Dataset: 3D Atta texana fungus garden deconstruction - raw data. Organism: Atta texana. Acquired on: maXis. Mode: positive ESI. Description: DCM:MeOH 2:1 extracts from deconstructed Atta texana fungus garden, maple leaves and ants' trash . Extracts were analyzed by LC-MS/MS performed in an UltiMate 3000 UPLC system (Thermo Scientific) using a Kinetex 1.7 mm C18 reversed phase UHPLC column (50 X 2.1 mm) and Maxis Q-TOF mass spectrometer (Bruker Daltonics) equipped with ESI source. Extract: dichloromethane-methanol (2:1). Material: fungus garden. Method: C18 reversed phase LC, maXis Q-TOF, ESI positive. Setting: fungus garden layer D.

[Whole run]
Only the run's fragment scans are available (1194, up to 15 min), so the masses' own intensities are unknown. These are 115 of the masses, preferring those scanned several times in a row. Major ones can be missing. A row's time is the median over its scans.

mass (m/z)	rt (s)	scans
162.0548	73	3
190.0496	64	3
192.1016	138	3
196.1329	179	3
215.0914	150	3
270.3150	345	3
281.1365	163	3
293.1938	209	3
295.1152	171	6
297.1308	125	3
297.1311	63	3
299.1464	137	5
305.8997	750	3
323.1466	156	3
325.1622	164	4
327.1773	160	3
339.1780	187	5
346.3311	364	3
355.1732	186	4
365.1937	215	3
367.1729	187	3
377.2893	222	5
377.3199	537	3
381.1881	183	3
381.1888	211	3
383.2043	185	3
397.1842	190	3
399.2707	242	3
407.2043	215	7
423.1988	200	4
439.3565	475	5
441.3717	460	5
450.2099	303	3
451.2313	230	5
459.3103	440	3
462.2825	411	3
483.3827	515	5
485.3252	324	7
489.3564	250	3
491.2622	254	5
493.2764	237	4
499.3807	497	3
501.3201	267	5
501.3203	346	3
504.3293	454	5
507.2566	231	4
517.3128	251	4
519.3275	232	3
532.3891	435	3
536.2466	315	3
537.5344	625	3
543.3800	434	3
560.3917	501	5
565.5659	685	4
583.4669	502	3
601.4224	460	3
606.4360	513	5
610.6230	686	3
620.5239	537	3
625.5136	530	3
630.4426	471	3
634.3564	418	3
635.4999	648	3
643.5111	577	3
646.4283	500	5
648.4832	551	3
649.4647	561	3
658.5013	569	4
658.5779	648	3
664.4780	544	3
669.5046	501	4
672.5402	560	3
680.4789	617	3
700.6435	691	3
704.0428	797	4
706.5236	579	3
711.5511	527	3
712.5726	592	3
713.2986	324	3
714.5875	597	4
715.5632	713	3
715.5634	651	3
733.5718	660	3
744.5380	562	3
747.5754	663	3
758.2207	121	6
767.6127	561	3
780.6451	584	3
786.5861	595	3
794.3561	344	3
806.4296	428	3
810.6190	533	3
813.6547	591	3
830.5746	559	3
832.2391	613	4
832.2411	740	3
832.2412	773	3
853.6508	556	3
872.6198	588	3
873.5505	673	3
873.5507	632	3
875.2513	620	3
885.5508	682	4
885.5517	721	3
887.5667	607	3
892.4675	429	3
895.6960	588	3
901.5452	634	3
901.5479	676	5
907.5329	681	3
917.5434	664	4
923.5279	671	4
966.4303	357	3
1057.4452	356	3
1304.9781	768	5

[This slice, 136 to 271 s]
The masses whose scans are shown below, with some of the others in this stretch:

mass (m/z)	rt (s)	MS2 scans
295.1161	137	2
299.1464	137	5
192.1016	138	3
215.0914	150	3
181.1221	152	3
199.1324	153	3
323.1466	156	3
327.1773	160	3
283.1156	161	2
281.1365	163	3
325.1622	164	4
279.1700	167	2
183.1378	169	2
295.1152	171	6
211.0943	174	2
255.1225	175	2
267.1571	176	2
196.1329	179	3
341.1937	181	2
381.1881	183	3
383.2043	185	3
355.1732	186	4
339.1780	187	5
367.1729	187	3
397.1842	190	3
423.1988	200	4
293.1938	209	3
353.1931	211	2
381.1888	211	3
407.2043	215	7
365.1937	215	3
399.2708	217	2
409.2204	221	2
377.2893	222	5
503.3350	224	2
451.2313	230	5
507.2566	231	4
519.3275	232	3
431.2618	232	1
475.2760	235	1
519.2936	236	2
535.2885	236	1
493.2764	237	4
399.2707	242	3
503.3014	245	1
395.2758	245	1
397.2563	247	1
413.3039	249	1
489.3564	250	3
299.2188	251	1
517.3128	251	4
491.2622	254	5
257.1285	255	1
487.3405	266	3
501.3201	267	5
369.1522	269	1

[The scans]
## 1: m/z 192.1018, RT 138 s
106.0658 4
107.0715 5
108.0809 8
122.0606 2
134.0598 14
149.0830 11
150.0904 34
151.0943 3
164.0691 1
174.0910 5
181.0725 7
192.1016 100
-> Ion formula C11H14NO2+; adduct and structure open. (p = 1.00).
Peak assignments:
  106.0658 C7H8N+ (loss of C4H6O2)
  108.0809 C7H10N+ (loss of C4H4O2)
  122.0606 C7H8NO+ (loss of C4H6O)
  134.0598 C8H8NO+ (loss of C3H6O)
  149.0830 C9H11NO+•
  150.0904 C9H12NO+ (loss of C2H2O)
  174.0910 C11H12NO+ (loss of H2O)
  192.1016 C11H14NO2+ (precursor)

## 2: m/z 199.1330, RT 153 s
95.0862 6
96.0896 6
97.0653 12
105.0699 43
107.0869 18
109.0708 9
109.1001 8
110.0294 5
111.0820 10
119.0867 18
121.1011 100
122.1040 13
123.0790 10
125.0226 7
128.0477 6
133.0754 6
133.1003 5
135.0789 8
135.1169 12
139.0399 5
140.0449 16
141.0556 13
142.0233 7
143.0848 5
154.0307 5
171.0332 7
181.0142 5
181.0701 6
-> Ion formula C11H19O3+; adduct and structure open. (p = 0.97).
Peak assignments:
  95.0862 C7H11+
  97.0653 C6H9O+
  105.0699 C8H9+
  109.1001 C8H13+ (loss of C3H6O3)
  121.1011 C9H13+ (loss of C2H6O3)
  133.1003 C10H13+
  135.1169 C10H15+ (loss of CH2O2 + H2O)

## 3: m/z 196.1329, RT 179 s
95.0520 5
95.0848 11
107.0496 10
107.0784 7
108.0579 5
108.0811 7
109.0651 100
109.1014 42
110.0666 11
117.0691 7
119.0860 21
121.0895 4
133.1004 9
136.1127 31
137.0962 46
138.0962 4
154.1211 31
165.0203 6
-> Ion formula C11H18NO2+; adduct and structure open. (p = 1.00).
Peak assignments:
  95.0848 C7H11+
  107.0496 C7H7O+ (loss of C4H11NO)
  108.0811 C7H10N+ (loss of C4H8O2)
  109.0651 C7H9O+ (loss of C4H9NO)
  109.1014 C8H13+ (loss of C3H5NO2)
  117.0691 C9H9+
  119.0860 C9H11+ (loss of C2H7NO2)
  133.1004 C10H13+ (loss of CH5NO2)
  136.1127 C9H14N+ (loss of C2H4O2)
  137.0962 C9H13O+ (loss of C2H5NO)

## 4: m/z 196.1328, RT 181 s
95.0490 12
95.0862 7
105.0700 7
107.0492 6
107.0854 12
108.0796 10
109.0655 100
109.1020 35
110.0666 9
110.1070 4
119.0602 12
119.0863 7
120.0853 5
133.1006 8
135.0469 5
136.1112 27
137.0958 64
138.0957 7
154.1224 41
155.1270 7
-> Ion formula C11H18NO2+; adduct and structure open. (p = 1.00).
Peak assignments:
  95.0490 C6H7O+
  95.0862 C7H11+
  105.0700 C8H9+ (loss of C3H9NO2)
  107.0492 C7H7O+ (loss of C4H11NO)
  107.0854 C8H11+ (loss of C3H7NO2)
  109.0655 C7H9O+ (loss of C4H9NO)
  109.1020 C8H13+ (loss of C3H5NO2)
  119.0863 C9H11+ (loss of C2H7NO2)
  133.1006 C10H13+ (loss of CH5NO2)
  136.1112 C9H14N+ (loss of C2H4O2)
  137.0958 C9H13O+ (loss of C2H5NO)
  154.1224 C9H16NO+ (loss of C2H2O)

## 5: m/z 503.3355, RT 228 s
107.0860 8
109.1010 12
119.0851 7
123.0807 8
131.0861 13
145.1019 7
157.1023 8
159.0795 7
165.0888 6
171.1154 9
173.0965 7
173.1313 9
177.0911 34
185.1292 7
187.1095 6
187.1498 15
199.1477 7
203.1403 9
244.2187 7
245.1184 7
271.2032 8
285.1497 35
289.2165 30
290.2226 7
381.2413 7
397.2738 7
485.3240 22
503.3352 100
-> Ion formula C30H47O6+; adduct and structure open. (p = 0.95).
Peak assignments:
  107.0860 C8H11+
  109.1010 C8H13+
  119.0851 C9H11+
  123.0807 C8H11O+
  131.0861 C10H11+
  145.1019 C11H13+
  159.0795 C11H11O+
  173.0965 C12H13O+
  177.0911 C11H13O2+
  199.1477 C15H19+
  244.2187 C18H28+•
  285.1497 C18H21O3+
  289.2165 C19H29O2+
  397.2738 C26H37O3+
  485.3240 C30H45O5+ (loss of H2O)
  503.3352 C30H47O6+ (precursor)

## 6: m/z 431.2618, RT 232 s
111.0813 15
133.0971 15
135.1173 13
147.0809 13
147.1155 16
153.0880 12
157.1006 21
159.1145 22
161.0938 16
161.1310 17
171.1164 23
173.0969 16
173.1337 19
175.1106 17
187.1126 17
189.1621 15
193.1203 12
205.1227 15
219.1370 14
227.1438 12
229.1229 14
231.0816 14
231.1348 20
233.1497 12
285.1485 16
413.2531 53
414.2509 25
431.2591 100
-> Ion formula C20H40NaO8+; adduct and structure open. This scan alone may not settle the call.

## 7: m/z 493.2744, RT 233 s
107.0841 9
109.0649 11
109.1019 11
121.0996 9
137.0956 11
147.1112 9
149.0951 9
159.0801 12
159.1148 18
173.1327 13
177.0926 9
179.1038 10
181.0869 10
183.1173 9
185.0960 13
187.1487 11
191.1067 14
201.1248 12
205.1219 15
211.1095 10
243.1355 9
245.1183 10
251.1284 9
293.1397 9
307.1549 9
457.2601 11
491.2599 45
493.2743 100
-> Tentative composition C25H42NaO8+. This scan alone may not settle the call. (p = 0.78).
Peak assignments:
  109.0649 C7H9O+
  109.1019 C8H13+
  137.0956 C9H13O+
  149.0951 C10H13O+
  159.0801 C11H11O+
  173.1327 C13H17+
  179.1038 C9H16NaO2+
  183.1173 C14H15+
  185.0960 C13H13O+
  187.1487 C14H19+
  191.1067 C12H15O2+
  201.1248 C12H18NaO+
  205.1219 C13H17O2+
  211.1095 C13H16NaO+
  243.1355 C14H20NaO2+
  251.1284 C14H19O4+
  307.1549 C17H23O5+
  493.2743 C25H42NaO8+ (precursor)

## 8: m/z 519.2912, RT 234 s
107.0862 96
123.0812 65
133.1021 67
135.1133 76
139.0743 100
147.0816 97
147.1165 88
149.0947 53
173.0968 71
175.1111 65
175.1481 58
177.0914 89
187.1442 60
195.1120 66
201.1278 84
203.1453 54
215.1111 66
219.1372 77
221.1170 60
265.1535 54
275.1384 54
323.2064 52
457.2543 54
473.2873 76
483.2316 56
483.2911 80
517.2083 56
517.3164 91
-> Tentative composition C27H44NaO8+. This scan alone may not settle the call. (p = 0.83).
Peak assignments:
  107.0862 C8H11+
  123.0812 C8H11O+
  139.0743 C8H11O2+
  147.1165 C11H15+
  173.0968 C12H13O+
  175.1111 C12H15O+
  175.1481 C13H19+
  177.0914 C11H13O2+
  201.1278 C14H17O+
  219.1372 C14H19O2+
  221.1170 C13H17O3+
  323.2064 C15H31O7+
  457.2543 C25H38NaO6+ (loss of C2H6O2)
  473.2873 C26H42NaO6+ (loss of CH2O2)

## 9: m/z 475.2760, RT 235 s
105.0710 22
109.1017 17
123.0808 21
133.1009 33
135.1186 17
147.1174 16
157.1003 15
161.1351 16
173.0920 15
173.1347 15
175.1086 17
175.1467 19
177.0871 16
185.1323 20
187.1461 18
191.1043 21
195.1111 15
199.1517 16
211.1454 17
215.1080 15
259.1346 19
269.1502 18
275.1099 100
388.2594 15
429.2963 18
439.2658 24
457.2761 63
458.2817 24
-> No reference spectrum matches. No formula scored well. Fragments with one fitting formula: 173.0920 C7H13N2O3+, 157.1003 C12H13+, 147.1174 C11H15+, 133.1009 C10H13+, 123.0808 C8H11O+, 109.1017 C8H13+.

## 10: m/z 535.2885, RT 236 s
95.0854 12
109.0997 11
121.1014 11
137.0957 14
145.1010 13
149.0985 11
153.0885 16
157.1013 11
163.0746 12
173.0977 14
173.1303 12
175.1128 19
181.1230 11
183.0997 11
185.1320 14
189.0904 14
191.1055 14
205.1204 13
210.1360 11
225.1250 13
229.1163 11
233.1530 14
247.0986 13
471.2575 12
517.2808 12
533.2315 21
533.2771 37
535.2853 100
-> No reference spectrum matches. No formula scored well. Fragments with one fitting formula: 157.1013 C12H13+, 145.1010 C11H13+, 121.1014 C9H13+, 95.0854 C7H11+.

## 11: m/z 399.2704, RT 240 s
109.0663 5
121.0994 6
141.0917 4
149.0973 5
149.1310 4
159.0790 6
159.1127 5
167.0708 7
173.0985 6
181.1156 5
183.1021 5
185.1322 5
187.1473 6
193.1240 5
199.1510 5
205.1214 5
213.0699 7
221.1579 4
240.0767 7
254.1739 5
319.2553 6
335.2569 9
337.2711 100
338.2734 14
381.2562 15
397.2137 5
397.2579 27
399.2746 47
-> Tentative composition C20H40NaO6+. This scan alone may not settle the call. (p = 0.79).
Peak assignments:
  141.0917 C8H13O2+
  167.0708 C9H11O3+
  183.1021 C10H15O3+
  185.1322 C14H17+
  187.1473 C14H19+
  205.1214 C13H17O2+
  335.2569 C19H36NaO3+ (loss of CH2O2 + H2O)
  337.2711 C19H38NaO3+ (loss of CH2O3)
  399.2746 C20H40NaO6+ (precursor)

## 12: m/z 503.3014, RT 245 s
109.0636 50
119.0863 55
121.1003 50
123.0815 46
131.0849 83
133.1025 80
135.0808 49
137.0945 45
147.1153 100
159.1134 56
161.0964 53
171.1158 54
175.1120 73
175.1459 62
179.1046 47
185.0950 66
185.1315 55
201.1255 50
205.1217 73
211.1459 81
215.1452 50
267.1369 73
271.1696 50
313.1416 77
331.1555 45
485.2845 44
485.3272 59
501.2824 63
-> Tentative composition C29H43O7+. This scan alone may not settle the call.

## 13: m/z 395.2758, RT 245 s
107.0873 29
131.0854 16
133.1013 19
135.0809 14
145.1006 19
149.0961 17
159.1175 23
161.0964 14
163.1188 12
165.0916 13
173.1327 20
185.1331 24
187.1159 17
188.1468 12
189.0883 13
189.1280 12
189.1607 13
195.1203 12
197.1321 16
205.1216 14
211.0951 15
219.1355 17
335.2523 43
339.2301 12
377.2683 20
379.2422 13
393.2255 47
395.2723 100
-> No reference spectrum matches. No formula scored well. Fragments with one fitting formula: 173.1327 C13H17+, 165.0916 C10H13O2+, 159.1175 C12H15+, 149.0961 C10H13O+, 145.1006 C11H13+, 135.0809 C9H11O+, 133.1013 C10H13+, 131.0854 C10H11+.

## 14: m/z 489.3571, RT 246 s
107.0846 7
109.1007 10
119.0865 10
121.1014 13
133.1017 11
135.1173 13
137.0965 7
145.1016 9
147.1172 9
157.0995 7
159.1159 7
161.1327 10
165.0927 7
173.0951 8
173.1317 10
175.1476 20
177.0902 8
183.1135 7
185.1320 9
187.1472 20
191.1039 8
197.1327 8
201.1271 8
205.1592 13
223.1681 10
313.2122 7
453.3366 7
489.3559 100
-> Ion formula C30H49O5+; adduct and structure open. (p = 0.99).
Peak assignments:
  107.0846 C8H11+
  109.1007 C8H13+
  121.1014 C9H13+
  133.1017 C10H13+
  135.1173 C10H15+
  137.0965 C9H13O+
  145.1016 C11H13+
  147.1172 C11H15+
  159.1159 C12H15+
  161.1327 C12H17+
  173.0951 C12H13O+
  173.1317 C13H17+
  175.1476 C13H19+
  177.0902 C11H13O2+
  185.1320 C14H17+
  187.1472 C14H19+
  197.1327 C15H17+
  201.1271 C14H17O+
  205.1592 C14H21O+
  223.1681 C14H23O2+
  453.3366 C30H45O3+ (loss of 2 H2O)
  489.3559 C30H49O5+ (precursor)

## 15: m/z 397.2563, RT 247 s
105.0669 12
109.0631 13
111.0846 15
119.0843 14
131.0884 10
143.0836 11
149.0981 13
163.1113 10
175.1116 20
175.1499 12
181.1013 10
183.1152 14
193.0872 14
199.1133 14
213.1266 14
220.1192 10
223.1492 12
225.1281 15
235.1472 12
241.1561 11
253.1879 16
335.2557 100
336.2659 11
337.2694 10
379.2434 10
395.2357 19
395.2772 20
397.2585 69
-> Tentative composition C22H37O6+. This scan alone may not settle the call.

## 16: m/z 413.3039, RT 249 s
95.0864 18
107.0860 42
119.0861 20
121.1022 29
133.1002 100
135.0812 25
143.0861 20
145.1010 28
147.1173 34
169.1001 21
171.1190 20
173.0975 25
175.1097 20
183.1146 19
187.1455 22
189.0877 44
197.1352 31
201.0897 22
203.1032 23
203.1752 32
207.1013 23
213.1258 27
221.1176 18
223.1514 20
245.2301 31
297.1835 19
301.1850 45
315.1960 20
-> Tentative composition C27H41O3+.

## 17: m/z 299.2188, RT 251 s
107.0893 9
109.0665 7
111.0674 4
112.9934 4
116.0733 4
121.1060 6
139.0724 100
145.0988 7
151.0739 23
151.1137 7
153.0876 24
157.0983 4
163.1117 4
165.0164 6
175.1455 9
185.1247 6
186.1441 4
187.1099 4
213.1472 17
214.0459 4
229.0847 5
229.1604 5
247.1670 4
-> Ion C13H27N6O2+, likely [M+H]+ of C13H26N6O2; structure open. This scan alone may not settle the call. (p = 0.91).
Peak assignments:
  151.0739 C7H9N3O+•
  247.1670 C12H19N6+
Ranked candidates for C13H26N6O2 [M+H]+:
  2-N,4-N-bis(butoxymethyl)-1,3,5-triazine-2,4,6-triamine, CCCCOCNc1nc(N)nc(NCOCCCC)n1, p=0.38
  2-N,2-N-bis(butoxymethyl)-1,3,5-triazine-2,4,6-triamine, CCCCOCN(COCCCC)c1nc(N)nc(N)n1, p=0.20
  not listed, p=0.42

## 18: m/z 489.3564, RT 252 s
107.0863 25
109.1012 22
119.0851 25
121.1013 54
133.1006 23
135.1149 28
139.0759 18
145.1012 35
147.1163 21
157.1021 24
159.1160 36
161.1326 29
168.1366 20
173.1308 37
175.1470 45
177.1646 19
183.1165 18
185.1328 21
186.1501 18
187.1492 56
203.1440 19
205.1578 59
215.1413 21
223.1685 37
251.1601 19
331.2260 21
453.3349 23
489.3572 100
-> Ion formula C30H49O5+; adduct and structure open. (p = 1.00). Likely class: Prenol lipids.
Peak assignments:
  107.0863 C8H11+
  109.1012 C8H13+
  119.0851 C9H11+
  121.1013 C9H13+
  133.1006 C10H13+
  139.0759 C8H11O2+
  145.1012 C11H13+
  147.1163 C11H15+
  159.1160 C12H15+
  161.1326 C12H17+
  177.1646 C13H21+
  183.1165 C14H15+
  185.1328 C14H17+
  205.1578 C14H21O+
  223.1685 C14H23O2+
  331.2260 C21H31O3+
  453.3349 C30H45O3+ (loss of 2 H2O)
  489.3572 C30H49O5+ (precursor)

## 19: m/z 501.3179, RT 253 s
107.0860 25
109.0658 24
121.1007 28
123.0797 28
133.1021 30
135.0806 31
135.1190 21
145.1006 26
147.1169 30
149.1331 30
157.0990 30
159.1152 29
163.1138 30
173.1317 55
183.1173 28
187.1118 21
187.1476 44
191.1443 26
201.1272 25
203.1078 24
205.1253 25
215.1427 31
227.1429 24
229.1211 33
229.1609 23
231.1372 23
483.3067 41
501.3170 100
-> Tentative composition C28H46NaO6+. This scan alone may not settle the call. (p = 0.78).
Peak assignments:
  107.0860 C8H11+
  121.1007 C9H13+
  123.0797 C8H11O+
  133.1021 C10H13+
  135.0806 C9H11O+
  145.1006 C11H13+
  147.1169 C11H15+
  149.1331 C11H17+
  173.1317 C13H17+
  183.1173 C14H15+
  187.1118 C13H15O+
  187.1476 C14H19+
  201.1272 C14H17O+
  215.1427 C15H19O+
  227.1429 C16H19O+
  229.1211 C15H17O2+
  231.1372 C15H19O2+
  483.3067 C28H44NaO5+ (loss of H2O)
  501.3170 C28H46NaO6+ (precursor)

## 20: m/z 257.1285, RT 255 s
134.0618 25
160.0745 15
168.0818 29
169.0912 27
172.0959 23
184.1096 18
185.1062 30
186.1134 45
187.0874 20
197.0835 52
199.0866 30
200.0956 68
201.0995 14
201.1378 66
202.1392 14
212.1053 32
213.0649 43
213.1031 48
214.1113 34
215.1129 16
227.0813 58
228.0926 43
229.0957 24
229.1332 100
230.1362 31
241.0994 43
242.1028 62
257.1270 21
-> Ion formula C15H17N2O2+; adduct and structure open. This scan alone may not settle the call.

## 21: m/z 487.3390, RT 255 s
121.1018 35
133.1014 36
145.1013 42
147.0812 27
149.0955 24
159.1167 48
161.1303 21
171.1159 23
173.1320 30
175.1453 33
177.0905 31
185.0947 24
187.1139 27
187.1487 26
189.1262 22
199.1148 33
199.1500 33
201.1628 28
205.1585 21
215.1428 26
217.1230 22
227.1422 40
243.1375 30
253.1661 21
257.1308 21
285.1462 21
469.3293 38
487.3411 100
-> Tentative composition C30H47O5+. This scan alone may not settle the call. (p = 0.85).
Peak assignments:
  121.1018 C9H13+
  133.1014 C10H13+
  145.1013 C11H13+
  147.0812 C10H11O+
  149.0955 C10H13O+
  159.1167 C12H15+
  171.1159 C13H15+
  173.1320 C13H17+
  177.0905 C11H13O2+
  187.1487 C14H19+
  201.1628 C15H21+
  205.1585 C14H21O+
  215.1428 C15H19O+
  217.1230 C14H17O2+
  227.1422 C16H19O+
  243.1375 C16H19O2+
  469.3293 C30H45O4+ (loss of H2O)
  487.3411 C30H47O5+ (precursor)

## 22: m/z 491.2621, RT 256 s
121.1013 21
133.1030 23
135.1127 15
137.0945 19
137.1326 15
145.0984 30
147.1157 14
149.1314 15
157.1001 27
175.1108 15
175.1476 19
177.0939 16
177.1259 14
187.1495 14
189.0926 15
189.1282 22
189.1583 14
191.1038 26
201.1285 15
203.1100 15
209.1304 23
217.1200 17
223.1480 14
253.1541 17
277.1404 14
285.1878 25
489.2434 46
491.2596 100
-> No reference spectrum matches. No formula scored well. Fragments with one fitting formula: 137.1326 C10H17+, 135.1127 C5H15N2O2+, 121.1013 C9H13+.

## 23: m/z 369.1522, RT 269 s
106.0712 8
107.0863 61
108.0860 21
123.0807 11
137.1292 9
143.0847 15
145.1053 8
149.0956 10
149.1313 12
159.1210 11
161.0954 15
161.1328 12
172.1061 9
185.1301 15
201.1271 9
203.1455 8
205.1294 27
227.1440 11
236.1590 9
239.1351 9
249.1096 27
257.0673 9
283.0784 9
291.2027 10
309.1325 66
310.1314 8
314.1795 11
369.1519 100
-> Tentative composition C16H26NaO8+. This scan alone may not settle the call. (p = 0.86).
Peak assignments:
  107.0863 C8H11+
  123.0807 C8H11O+
  143.0847 C11H11+
  149.0956 C10H13O+
  161.0954 C11H13O+
  161.1328 C12H17+
  201.1271 C14H17O+
  249.1096 C12H18NaO4+
  283.0784 C11H16NaO7+ (loss of C5H10O)
  309.1325 C16H21O6+
  369.1519 C16H26NaO8+ (precursor)

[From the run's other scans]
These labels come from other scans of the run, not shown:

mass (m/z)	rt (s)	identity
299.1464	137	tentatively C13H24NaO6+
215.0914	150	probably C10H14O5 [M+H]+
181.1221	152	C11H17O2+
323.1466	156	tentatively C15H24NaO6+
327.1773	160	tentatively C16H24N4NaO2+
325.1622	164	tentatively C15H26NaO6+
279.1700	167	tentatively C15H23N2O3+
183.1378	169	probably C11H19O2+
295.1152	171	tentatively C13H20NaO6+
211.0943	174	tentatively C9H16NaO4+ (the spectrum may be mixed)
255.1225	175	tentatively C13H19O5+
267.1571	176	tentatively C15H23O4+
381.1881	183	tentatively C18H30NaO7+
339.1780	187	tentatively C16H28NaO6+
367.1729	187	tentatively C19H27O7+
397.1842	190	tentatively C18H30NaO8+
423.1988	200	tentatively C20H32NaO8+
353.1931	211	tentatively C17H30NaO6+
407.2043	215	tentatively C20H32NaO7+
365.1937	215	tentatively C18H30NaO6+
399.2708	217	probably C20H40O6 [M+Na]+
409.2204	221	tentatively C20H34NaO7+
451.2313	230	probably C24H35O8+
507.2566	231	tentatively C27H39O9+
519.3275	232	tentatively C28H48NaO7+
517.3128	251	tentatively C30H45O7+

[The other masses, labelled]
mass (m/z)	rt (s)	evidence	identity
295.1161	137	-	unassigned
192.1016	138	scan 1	C11H14NO2+
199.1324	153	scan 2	C11H19O3+
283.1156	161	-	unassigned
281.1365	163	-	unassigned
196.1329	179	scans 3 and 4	C11H18NO2+
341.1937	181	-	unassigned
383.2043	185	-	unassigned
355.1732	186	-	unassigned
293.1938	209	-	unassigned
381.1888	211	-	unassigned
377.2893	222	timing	probably [M+H]+ of the molecule that gives 399.2708 (C20H40O6)
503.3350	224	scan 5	C30H47O6+
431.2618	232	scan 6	probably C20H40NaO8+
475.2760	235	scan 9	unassigned
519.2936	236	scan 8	tentatively C27H44NaO8+
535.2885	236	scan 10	unassigned
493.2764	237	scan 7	tentatively C25H42NaO8+
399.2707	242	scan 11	tentatively C20H40NaO6+
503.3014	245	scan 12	tentatively C29H43O7+
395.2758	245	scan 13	unassigned
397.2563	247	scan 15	tentatively C22H37O6+
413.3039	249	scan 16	tentatively C27H41O3+
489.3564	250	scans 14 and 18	C30H49O5+
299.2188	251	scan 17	probably C13H26N6O2 [M+H]+
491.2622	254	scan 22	unassigned
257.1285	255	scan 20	probably C15H17N2O2+
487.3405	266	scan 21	tentatively C30H47O5+
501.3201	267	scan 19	tentatively C28H46NaO6+
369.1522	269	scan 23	tentatively C16H26NaO8+

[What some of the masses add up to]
- At 217 s, 2 masses probably come from one molecule, C20H40O6: 399.2708 [M+Na]+ and 377.2893 [M+H]+.